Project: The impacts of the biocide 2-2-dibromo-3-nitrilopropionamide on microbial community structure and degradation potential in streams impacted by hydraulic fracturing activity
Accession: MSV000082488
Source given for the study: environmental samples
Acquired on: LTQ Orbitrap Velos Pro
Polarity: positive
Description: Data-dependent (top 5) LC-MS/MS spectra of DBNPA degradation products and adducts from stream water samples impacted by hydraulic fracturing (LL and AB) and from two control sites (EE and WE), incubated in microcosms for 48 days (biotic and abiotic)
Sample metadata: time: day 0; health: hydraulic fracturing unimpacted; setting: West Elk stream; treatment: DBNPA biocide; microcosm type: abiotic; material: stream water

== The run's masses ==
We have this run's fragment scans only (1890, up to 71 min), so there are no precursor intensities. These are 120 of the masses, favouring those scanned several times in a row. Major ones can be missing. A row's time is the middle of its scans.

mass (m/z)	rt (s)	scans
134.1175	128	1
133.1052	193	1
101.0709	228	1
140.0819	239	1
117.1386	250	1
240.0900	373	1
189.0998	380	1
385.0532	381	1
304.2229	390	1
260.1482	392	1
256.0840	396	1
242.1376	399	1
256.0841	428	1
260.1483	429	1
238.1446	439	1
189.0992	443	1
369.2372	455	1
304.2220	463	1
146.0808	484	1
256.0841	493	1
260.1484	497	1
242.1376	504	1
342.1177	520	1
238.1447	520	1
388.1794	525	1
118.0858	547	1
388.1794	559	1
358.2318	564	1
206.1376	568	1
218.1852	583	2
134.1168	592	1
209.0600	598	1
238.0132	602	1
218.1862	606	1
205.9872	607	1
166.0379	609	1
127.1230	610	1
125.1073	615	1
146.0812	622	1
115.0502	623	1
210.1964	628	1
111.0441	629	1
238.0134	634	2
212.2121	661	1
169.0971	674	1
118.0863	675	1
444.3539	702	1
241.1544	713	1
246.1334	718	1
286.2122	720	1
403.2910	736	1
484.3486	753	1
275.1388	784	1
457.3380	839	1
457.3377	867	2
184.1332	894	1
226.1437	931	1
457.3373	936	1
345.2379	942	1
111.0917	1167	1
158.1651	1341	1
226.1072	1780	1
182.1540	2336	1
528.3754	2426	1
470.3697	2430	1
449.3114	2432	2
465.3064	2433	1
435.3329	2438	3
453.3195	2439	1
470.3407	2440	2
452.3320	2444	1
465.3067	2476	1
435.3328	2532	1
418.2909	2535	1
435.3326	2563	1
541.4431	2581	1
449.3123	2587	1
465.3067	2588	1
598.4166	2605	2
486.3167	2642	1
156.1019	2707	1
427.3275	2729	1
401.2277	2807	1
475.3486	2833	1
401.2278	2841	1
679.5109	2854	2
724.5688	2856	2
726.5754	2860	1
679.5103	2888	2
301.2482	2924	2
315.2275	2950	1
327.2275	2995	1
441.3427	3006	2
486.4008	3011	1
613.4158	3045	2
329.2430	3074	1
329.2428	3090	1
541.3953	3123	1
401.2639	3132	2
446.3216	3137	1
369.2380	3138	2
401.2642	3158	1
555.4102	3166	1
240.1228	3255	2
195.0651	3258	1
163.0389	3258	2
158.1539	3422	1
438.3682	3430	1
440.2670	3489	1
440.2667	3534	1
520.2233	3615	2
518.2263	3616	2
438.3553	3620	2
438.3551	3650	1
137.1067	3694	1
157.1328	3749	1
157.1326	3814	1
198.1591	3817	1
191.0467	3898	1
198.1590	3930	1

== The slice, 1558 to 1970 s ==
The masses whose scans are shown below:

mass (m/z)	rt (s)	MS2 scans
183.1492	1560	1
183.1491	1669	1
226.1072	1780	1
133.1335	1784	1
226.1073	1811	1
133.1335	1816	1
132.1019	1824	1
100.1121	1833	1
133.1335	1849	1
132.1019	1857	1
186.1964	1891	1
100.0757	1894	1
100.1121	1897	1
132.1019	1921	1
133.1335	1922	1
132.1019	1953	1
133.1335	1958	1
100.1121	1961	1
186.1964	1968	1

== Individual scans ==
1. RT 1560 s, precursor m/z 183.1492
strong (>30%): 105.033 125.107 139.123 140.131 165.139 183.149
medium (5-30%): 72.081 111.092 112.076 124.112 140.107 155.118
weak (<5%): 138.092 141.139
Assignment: Ion formula C10H19N2O+; adduct and structure open. Confidence 1.00.
Peaks: 72.081 C4H10N+ loss of C6H9NO; 111.092 C6H11N2+ loss of C4H8O; 112.076 C6H10NO+ loss of C4H9N; 124.112 C8H14N+ loss of C2H5NO; 125.107 C7H13N2+ loss of C3H6O; 138.092 C8H12NO+ loss of C2H7N; 139.123 C8H15N2+ loss of C2H4O; 140.107 C8H14NO+ loss of C2H5N; 141.139 C8H17N2+ loss of C2H2O; 155.118 C8H15N2O+ loss of C2H4; 165.139 C10H17N2+ loss of H2O; 183.149 precursor

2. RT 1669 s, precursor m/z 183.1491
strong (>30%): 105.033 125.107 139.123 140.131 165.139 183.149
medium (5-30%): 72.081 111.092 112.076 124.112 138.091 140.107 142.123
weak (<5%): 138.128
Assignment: Ion formula C10H19N2O+; adduct and structure open. Confidence 1.00.
Peaks: 72.081 C4H10N+ loss of C6H9NO; 111.092 C6H11N2+ loss of C4H8O; 112.076 C6H10NO+ loss of C4H9N; 124.112 C8H14N+ loss of C2H5NO; 125.107 C7H13N2+ loss of C3H6O; 138.091 C8H12NO+ loss of C2H7N; 138.128 C9H16N+ loss of CH3NO; 139.123 C8H15N2+ loss of C2H4O; 140.107 C8H14NO+ loss of C2H5N; 142.123 C8H16NO+ loss of C2H3N; 165.139 C10H17N2+ loss of H2O; 183.149 precursor

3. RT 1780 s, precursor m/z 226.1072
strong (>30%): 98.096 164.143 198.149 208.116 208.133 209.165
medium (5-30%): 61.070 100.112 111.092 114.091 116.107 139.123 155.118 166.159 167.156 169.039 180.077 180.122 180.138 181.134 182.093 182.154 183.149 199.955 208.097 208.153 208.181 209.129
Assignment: Tentative composition C11H16NO4+. Much of the strong signal is not assigned to this ion.

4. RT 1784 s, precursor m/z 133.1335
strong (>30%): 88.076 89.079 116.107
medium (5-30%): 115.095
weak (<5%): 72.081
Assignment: Likely formula C6H16N2O ([M+H]+, ion C6H17N2O+). Confidence 0.73. Likely class: Organonitrogen compounds.
Peaks: 72.081 C4H10N+ loss of C2H7NO; 88.076 C4H10NO+ loss of C2H7N; 116.107 C6H14NO+ loss of NH3

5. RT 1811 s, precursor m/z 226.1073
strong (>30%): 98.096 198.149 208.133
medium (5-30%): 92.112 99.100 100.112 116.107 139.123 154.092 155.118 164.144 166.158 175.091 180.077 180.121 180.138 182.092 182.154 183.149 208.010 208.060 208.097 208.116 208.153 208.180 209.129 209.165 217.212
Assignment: Tentative composition C11H16NO4+. Much of the strong signal is not assigned to this ion.

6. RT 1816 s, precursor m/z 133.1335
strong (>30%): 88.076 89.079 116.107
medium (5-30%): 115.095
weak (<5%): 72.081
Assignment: Likely formula C6H16N2O ([M+H]+, ion C6H17N2O+). Confidence 0.74. Likely class: Organonitrogen compounds.
Peaks: 72.081 C4H10N+ loss of C2H7NO; 88.076 C4H10NO+ loss of C2H7N; 116.107 C6H14NO+ loss of NH3

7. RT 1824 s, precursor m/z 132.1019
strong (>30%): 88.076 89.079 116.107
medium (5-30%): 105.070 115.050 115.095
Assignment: Likely formula C6H13NO2 ([M+H]+, ion C6H14NO2+).

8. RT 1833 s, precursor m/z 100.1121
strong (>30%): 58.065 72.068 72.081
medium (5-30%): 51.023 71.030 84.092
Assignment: Likely formula C6H13N ([M+H]+, ion C6H14N+). Much of the strong signal is not assigned to this ion.

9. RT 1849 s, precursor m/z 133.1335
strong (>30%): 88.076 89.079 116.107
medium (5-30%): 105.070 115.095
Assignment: Likely formula C6H16N2O ([M+H]+, ion C6H17N2O+). Confidence 0.74. Likely class: Organonitrogen compounds.
Peaks: 88.076 C4H10NO+ loss of C2H7N; 116.107 C6H14NO+ loss of NH3

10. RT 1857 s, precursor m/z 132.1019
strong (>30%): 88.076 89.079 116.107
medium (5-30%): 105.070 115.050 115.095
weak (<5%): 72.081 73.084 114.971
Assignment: Likely formula C6H13NO2 ([M+H]+, ion C6H14NO2+).

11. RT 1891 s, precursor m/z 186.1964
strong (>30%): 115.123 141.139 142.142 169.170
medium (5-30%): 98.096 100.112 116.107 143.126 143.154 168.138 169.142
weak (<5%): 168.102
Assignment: Likely formula C10H23N3 ([M+H]+, ion C10H24N3+). Confidence 0.91.
Peaks: 98.096 C6H12N+ loss of C4H12N2; 100.112 C6H14N+ loss of C4H10N2; 115.123 C6H15N2+ loss of C4H9N; 141.139 C8H17N2+ loss of C2H7N; 143.154 C8H19N2+ loss of C2H5N; 169.170 C10H21N2+ loss of NH3

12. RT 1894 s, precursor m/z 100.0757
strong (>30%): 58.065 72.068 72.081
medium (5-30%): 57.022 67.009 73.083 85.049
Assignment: Ion formula C5H10NO+; adduct and structure open. Much of the strong signal is not assigned to this ion.

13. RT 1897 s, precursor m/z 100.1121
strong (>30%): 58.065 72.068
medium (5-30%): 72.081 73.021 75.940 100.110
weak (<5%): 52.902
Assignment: Likely formula C6H13N ([M+H]+, ion C6H14N+). Much of the strong signal is not assigned to this ion.

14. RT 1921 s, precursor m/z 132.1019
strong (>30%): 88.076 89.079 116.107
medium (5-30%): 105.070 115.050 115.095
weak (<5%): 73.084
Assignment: Likely formula C6H13NO2 ([M+H]+, ion C6H14NO2+).

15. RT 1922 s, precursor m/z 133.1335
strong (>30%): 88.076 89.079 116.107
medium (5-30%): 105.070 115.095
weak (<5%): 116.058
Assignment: Likely formula C6H16N2O ([M+H]+, ion C6H17N2O+). Confidence 0.73. Likely class: Organonitrogen compounds.
Peaks: 88.076 C4H10NO+ loss of C2H7N; 116.107 C6H14NO+ loss of NH3

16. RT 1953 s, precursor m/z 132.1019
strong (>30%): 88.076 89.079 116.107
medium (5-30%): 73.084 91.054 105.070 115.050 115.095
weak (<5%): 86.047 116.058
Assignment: Likely formula C6H13NO2 ([M+H]+, ion C6H14NO2+).

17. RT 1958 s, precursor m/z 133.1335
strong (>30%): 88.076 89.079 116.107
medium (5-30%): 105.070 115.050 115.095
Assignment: Likely formula C6H16N2O ([M+H]+, ion C6H17N2O+). Much of the strong signal is not assigned to this ion.

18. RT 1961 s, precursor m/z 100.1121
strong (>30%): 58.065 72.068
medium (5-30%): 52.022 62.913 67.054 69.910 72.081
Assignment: Likely formula C6H13N ([M+H]+, ion C6H14N+). Much of the strong signal is not assigned to this ion.

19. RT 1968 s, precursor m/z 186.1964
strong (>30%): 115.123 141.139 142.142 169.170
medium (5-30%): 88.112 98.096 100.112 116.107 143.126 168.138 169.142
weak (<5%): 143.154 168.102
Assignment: Likely formula C10H23N3 ([M+H]+, ion C10H24N3+). Confidence 0.90.
Peaks: 88.112 C5H14N+ loss of C5H10N2; 98.096 C6H12N+ loss of C4H12N2; 100.112 C6H14N+ loss of C4H10N2; 115.123 C6H15N2+ loss of C4H9N; 141.139 C8H17N2+ loss of C2H7N; 143.154 C8H19N2+ loss of C2H5N; 169.170 C10H21N2+ loss of NH3

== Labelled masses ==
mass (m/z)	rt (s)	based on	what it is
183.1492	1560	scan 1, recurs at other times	C10H19N2O+ (perhaps background, or a peak's tail)
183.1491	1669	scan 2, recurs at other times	C10H19N2O+ (perhaps background, or a peak's tail)
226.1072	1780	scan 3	tentatively C11H16NO4+ (the spectrum may be mixed)
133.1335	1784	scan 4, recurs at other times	probably C6H16N2O [M+H]+ (perhaps background, or a peak's tail)
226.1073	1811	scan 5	tentatively C11H16NO4+ (the spectrum may be mixed)
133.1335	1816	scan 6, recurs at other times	probably C6H16N2O [M+H]+ (perhaps background, or a peak's tail)
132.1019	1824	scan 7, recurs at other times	probably C6H13NO2 [M+H]+ (perhaps background, or a peak's tail)
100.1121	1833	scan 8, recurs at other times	probably C6H13N [M+H]+ (the spectrum may be mixed) (perhaps background, or a peak's tail)
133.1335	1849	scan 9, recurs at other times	probably C6H16N2O [M+H]+ (perhaps background, or a peak's tail)
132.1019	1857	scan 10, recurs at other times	probably C6H13NO2 [M+H]+ (perhaps background, or a peak's tail)
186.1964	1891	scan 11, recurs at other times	probably C10H23N3 [M+H]+ (perhaps background, or a peak's tail)
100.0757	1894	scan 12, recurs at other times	probably C5H10NO+ (the spectrum may be mixed) (perhaps background, or a peak's tail)
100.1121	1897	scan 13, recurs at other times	probably C6H13N [M+H]+ (the spectrum may be mixed) (perhaps background, or a peak's tail)
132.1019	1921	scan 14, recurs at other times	probably C6H13NO2 [M+H]+ (perhaps background, or a peak's tail)
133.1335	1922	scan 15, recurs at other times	probably C6H16N2O [M+H]+ (perhaps background, or a peak's tail)
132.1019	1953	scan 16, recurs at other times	probably C6H13NO2 [M+H]+ (perhaps background, or a peak's tail)
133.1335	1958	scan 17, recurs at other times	probably C6H16N2O [M+H]+ (the spectrum may be mixed) (perhaps background, or a peak's tail)
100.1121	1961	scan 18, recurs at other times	probably C6H13N [M+H]+ (the spectrum may be mixed) (perhaps background, or a peak's tail)
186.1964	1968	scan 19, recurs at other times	probably C10H23N3 [M+H]+ (perhaps background, or a peak's tail)